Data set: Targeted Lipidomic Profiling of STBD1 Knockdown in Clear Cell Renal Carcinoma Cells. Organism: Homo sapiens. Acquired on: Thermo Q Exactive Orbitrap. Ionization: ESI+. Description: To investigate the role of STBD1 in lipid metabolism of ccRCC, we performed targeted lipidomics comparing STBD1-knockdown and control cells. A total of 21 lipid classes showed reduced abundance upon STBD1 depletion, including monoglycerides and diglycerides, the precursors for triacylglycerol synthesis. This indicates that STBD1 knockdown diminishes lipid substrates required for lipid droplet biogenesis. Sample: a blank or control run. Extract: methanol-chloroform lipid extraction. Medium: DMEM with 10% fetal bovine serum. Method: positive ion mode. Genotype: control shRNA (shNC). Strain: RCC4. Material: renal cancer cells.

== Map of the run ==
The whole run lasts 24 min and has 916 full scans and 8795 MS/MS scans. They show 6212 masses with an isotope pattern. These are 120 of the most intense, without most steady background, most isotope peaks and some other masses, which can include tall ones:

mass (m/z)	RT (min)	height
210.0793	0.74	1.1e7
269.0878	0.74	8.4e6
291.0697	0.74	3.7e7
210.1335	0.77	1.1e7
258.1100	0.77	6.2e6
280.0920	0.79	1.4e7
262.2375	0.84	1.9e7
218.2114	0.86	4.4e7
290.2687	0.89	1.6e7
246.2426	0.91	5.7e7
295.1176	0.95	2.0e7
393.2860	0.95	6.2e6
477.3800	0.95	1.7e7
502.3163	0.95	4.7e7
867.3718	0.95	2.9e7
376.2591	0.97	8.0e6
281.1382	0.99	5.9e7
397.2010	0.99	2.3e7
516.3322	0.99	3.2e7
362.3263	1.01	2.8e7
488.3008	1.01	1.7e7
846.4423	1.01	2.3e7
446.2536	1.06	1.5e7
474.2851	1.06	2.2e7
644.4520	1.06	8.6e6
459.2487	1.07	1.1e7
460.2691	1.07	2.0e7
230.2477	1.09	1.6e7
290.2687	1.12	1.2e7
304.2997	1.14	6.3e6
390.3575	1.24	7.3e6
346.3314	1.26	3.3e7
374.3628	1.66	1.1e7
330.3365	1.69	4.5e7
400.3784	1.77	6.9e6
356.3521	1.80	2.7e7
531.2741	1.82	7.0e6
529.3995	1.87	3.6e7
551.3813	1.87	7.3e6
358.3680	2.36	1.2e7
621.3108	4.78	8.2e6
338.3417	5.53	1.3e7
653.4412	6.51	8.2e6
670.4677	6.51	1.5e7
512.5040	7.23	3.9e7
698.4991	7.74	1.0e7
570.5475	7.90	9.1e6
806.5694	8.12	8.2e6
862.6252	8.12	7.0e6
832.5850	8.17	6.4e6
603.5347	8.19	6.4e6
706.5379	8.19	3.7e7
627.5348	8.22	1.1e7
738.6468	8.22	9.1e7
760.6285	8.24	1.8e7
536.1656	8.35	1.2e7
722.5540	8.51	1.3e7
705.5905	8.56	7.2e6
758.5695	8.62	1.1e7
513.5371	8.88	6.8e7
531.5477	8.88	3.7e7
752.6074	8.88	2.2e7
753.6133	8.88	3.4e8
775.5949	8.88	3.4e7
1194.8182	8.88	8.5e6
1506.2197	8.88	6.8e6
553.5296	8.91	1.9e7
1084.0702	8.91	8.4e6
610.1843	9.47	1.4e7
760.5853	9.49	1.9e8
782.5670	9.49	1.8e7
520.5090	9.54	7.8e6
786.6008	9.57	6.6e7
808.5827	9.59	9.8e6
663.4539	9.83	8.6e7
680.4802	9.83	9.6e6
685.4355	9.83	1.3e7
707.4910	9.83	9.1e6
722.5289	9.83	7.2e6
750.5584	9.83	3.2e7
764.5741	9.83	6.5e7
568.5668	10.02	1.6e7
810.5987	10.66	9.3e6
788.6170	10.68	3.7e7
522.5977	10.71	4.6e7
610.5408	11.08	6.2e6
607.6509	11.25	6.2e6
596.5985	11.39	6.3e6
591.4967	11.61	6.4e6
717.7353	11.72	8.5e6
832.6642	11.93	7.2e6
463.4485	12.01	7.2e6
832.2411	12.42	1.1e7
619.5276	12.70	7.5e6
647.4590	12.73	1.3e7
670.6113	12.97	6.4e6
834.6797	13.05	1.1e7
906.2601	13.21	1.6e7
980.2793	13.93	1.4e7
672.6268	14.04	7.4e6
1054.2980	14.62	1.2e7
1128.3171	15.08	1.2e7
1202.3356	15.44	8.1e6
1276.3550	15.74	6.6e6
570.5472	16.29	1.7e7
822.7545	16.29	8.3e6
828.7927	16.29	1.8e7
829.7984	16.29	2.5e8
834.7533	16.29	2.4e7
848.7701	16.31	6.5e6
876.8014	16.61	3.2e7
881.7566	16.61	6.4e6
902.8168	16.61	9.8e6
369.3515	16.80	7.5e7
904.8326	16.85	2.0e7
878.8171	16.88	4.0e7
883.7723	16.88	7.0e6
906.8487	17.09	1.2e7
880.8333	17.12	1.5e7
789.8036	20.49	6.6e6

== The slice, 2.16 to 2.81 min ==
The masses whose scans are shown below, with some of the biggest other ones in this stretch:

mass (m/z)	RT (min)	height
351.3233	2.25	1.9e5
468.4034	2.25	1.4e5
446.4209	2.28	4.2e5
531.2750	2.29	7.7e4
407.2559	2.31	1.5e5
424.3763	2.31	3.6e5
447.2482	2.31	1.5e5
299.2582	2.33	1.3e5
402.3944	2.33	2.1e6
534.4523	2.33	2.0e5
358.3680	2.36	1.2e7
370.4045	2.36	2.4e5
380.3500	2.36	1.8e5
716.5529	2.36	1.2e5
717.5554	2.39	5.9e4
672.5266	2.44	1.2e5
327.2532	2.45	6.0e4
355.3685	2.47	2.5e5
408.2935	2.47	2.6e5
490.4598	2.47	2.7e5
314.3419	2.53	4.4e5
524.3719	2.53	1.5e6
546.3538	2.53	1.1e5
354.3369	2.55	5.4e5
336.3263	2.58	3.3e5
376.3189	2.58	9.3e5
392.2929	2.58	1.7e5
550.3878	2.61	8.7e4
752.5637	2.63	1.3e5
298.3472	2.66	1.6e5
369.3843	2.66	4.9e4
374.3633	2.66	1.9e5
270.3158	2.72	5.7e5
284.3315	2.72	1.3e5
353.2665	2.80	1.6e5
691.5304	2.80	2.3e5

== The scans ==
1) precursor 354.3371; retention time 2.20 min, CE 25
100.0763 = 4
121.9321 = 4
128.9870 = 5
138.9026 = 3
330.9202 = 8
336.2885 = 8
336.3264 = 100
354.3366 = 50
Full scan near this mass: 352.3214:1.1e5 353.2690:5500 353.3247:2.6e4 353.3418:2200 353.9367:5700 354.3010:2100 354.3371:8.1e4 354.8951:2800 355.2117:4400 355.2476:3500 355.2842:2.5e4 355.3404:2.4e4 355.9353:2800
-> Ion formula C22H44NO2+; adduct and structure open.

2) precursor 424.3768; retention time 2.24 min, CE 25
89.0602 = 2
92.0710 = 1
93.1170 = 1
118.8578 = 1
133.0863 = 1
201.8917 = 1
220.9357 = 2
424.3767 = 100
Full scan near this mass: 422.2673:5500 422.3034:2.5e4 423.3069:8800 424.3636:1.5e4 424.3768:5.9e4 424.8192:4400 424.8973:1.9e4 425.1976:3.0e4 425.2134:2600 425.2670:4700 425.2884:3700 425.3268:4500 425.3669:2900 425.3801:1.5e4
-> Ion formula C24H51NNaO3+; adduct and structure open. Another ion of the same compound would help confirm this.

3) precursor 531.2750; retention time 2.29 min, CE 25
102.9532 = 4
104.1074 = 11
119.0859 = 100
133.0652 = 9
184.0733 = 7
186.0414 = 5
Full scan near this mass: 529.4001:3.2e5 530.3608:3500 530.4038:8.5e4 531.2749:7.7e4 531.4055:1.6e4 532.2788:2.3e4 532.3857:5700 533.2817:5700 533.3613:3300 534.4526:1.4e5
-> Fragments with one fitting formula: 119.0859 C9H11+, 104.1074 C5H14NO+.

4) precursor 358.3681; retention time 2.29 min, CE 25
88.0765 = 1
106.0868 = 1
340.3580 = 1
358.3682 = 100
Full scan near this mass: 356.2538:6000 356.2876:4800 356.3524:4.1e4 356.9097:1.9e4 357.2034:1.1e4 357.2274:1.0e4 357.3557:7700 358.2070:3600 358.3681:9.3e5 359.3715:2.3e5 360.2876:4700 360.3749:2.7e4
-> Ion formula C22H48NO2+; adduct and structure open. Confidence 1.00.
Assigned peaks: 340.3580 = C22H46NO+ loss of H2O | 358.3682 = precursor

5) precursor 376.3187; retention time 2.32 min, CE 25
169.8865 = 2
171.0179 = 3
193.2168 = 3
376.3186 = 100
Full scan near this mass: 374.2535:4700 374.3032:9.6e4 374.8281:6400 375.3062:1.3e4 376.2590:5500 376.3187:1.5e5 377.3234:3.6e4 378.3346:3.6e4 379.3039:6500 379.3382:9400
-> Comes out with scan 1, and the two masses fit one molecule, C22H43NO2, as [M+H]+ there and [M+Na]+ here. The ion is then C22H43NNaO2+.

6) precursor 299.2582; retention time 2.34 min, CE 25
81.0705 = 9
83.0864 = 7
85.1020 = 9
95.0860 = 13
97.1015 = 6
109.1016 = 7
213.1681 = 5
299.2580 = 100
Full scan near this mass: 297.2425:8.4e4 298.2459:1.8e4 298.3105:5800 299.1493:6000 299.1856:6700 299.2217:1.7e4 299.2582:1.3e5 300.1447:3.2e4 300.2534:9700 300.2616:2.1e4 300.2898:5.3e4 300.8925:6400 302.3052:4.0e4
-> Ion formula C18H35O3+; adduct and structure open. Confidence 1.00.
Assigned peaks: 81.0705 = C6H9+ | 83.0864 = C6H11+ | 85.1020 = C6H13+ | 95.0860 = C7H11+ | 97.1015 = C7H13+ | 109.1016 = C8H13+ | 299.2580 = precursor

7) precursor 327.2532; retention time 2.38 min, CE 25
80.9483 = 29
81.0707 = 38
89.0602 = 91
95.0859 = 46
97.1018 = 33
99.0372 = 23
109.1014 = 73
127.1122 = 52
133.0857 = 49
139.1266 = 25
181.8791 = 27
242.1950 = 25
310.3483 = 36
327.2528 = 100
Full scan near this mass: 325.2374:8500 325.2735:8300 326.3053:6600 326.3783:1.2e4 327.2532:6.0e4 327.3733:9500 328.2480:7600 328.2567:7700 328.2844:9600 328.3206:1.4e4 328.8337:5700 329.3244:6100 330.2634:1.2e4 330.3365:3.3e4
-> Ion formula C19H35O4+; adduct and structure open. Confidence 1.00.
Assigned peaks: 81.0707 = C6H9+ | 95.0859 = C7H11+ | 97.1018 = C7H13+ | 109.1014 = C8H13+ | 127.1122 = C8H15O+ | 327.2528 = precursor

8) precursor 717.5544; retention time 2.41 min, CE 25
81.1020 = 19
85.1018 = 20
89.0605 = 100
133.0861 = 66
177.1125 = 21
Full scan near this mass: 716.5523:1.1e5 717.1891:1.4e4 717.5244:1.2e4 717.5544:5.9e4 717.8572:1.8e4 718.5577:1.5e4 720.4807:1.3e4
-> Tentatively CCCCCCCCCCCCCCOCCOCCOCCOCCOCCOCCOCCOCCOCCOCCOCCO or a related isomer (C36H74O12, [M+NH4]+). Confidence 0.63. Likely class: Organooxygen compounds. What was isolated is the M+1 isotope of that ion.

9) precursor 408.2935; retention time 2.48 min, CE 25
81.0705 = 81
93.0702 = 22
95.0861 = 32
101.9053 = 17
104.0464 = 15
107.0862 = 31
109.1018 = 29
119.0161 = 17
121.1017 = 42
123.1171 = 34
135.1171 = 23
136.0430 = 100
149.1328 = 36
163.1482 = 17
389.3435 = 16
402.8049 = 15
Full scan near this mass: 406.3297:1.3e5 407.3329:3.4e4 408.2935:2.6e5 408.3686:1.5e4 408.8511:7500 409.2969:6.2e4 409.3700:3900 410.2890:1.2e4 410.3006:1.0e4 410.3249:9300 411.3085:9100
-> Likely formula C24H41NO2S ([M+H]+, ion C24H42NO2S+). Confidence 0.95. Likely class: Prenol lipids.
Assigned peaks: 81.0705 = C6H9+ | 93.0702 = C7H9+ | 95.0861 = C7H11+ | 107.0862 = C8H11+ | 109.1018 = C8H13+ | 119.0161 = C4H7O2S+ | 121.1017 = C9H13+ | 123.1171 = C9H15+ | 135.1171 = C10H15+ | 136.0430 = C4H10NO2S+ | 149.1328 = C11H17+ | 163.1482 = C12H19+
Structure candidates for C24H41NO2S [M+H]+, most likely first: COC(=O)C(N)CSCC=C(C)CCC=C(C)CCC=C(C)CCC=C(C)C 37% | COC(=O)C(CS)NCC=C(C)CCC=C(C)CCC=C(C)CCC=C(C)C 4% | COC(=O)C(N)CSC(C=C(C)CCC=C(C)C)CC=C(C)CCC=C(C)C 3% | something else 56%

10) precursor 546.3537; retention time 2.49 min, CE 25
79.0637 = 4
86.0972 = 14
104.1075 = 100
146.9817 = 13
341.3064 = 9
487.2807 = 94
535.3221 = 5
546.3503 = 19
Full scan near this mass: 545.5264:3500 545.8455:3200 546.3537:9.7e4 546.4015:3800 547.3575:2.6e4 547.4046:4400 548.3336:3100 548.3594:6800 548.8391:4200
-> C26H54NO7P, seen as [M+Na]+: LPC 18:0. Belongs to lysophosphatidylcholine.
Assigned peaks: 86.0972 = C5H12N+ | 104.1075 = C5H14NO+ | 146.9817 = C2H5NaO4P+ | 341.3064 = C21H41O3+ | 487.2807 = C23H45NaO7P+ loss of C3H9N | 546.3503 = precursor

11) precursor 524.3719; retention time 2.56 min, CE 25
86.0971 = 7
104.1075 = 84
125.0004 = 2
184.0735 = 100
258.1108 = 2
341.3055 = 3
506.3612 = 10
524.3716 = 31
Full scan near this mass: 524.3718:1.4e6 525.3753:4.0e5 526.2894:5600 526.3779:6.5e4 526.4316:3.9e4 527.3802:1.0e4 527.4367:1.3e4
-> Elutes with scan 10, and together they fit one molecule, C26H54NO7P, as [M+Na]+ there and [M+H]+ here. LPC 18:0, C26H54NO7P, [M+H]+; lysophosphatidylcholine by its class-specific fragments.
Assigned peaks: 86.0971 = C5H12N+ | 104.1075 = C5H14NO+ | 184.0735 = C5H15NO4P+ | 506.3612 = C26H53NO6P+ loss of H2O | 524.3716 = precursor

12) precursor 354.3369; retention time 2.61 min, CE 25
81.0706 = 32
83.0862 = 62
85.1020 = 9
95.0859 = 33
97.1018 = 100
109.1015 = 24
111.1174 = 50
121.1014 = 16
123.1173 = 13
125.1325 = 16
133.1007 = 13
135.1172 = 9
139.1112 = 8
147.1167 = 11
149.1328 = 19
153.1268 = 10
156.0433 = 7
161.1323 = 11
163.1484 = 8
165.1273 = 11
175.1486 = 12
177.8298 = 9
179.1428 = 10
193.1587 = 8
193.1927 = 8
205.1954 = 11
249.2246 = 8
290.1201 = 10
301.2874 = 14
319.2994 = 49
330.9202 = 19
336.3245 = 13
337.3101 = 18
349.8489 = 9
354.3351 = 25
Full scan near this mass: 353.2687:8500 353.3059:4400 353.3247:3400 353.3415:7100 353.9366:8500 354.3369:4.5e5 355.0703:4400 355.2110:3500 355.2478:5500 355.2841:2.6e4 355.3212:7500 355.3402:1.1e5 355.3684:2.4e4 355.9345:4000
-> Ion formula C22H44NO2+; adduct and structure open. Confidence 0.96.
Assigned peaks: 81.0706 = C6H9+ | 83.0862 = C6H11+ | 85.1020 = C6H13+ | 95.0859 = C7H11+ | 97.1018 = C7H13+ | 109.1015 = C8H13+ | 111.1174 = C8H15+ | 121.1014 = C9H13+ | 123.1173 = C9H15+ | 125.1325 = C9H17+ | 135.1172 = C10H15+ | 147.1167 = C11H15+ | 149.1328 = C11H17+ | 161.1323 = C12H17+ | 163.1484 = C12H19+ | 165.1273 = C11H17O+ | 175.1486 = C13H19+ | 193.1587 = C13H21O+ | 354.3351 = precursor

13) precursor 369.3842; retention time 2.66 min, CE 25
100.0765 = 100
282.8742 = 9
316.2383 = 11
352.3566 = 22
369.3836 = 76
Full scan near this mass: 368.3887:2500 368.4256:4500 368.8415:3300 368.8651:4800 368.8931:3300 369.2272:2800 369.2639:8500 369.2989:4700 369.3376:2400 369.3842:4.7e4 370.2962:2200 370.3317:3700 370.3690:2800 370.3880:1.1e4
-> Ion formula C23H49N2O+; adduct and structure open. Confidence 0.92.
Assigned peaks: 100.0765 = C5H10NO+ | 369.3836 = precursor
Structure candidates for C23H48N2O [M+H]+, most likely first: N-[2-[heptadecyl(methyl)amino]ethyl]-N-methylacetamide, CCCCCCCCCCCCCCCCCN(C)CCN(C)C(C)=O 12% | 4-amino-N-octadecylpentanamide, CCCCCCCCCCCCCCCCCCNC(=O)CCC(C)N 4% | something else 84%

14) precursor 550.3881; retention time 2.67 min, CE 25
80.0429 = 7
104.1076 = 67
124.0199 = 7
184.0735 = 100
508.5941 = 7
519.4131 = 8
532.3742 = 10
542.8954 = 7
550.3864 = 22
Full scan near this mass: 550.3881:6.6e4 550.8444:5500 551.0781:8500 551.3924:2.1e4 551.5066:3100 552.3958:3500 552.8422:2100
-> [M+H]+ of LPC 20:1, C28H56NO7P (rule-based lipid annotation). The chain is known only by its carbons and double bonds.
Assigned peaks: 104.1076 = C5H14NO+ | 184.0735 = C5H15NO4P+ | 550.3864 = precursor

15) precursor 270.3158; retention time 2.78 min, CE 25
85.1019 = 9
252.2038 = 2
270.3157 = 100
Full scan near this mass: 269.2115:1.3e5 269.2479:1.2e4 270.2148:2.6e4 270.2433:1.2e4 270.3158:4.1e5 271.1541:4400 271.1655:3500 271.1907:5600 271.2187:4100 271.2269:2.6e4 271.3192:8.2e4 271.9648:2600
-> Ion formula C18H40N+; adduct and structure open. Confidence 1.00. Likely class: Organonitrogen compounds.
Assigned peaks: 85.1019 = C6H13+ | 270.3157 = precursor
Structure candidates for C18H39N [M+H]+, most likely first: Octadecylamine, CCCCCCCCCCCCCCCCCCN 14% | N,N-dimethylhexadecan-1-amine, CCCCCCCCCCCCCCCCN(C)C 8% | something else 78%

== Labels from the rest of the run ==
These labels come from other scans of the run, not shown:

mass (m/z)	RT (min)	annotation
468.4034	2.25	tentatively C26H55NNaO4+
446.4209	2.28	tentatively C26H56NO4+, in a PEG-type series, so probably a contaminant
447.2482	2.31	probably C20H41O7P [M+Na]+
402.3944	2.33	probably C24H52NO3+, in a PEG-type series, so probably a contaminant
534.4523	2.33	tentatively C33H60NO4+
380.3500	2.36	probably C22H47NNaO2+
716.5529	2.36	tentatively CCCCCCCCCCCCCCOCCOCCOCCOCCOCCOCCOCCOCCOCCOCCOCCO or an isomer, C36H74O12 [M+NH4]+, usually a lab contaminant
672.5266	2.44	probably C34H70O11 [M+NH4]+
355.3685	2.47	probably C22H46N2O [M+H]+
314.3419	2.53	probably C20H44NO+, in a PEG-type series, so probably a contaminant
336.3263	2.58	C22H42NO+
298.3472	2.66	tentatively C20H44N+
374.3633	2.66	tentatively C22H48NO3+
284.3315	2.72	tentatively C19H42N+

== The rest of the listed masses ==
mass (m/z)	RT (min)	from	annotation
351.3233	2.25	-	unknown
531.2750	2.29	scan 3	unknown
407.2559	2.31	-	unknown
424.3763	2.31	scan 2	probably C24H51NNaO3+
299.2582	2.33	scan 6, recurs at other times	C18H35O3+ (perhaps background, or a peak's tail)
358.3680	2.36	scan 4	C22H48NO2+, in a PEG-type series, so probably a contaminant
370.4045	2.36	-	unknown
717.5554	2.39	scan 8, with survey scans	probably an isotope peak of 716.5529
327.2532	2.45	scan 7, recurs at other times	C19H35O4+ (perhaps background, or a peak's tail)
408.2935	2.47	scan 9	probably C24H41NO2S [M+H]+
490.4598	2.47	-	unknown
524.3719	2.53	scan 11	LPC 18:0, C26H54NO7P [M+H]+
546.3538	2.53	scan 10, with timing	probably [M+Na]+ of the molecule that gives 524.3719 (LPC 18:0)
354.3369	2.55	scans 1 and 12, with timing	probably [M+H]+ of the molecule that gives 376.3189 (C22H43NO2)
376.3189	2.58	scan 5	probably C22H43NNaO2+, which with 354.3369 and 392.2929 fits [M+Na]+ of C22H43NO2
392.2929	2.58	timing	probably [M+K]+ of the molecule that gives 376.3189 (C22H43NO2)
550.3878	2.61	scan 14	LPC 20:1, C28H56NO7P [M+H]+
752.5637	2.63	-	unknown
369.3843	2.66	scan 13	C23H49N2O+
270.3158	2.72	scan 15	C18H40N+, in a PEG-type series, so probably a contaminant
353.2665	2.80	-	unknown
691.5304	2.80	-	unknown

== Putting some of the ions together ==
- At 2.53 min, 2 masses probably come from one molecule, LPC 18:0 (C26H54NO7P): 524.3719 [M+H]+ and 546.3538 [M+Na]+.
- At 2.58 min, 3 masses probably come from one molecule, C22H43NO2: 376.3189 [M+Na]+, 354.3369 [M+H]+ and 392.2929 [M+K]+.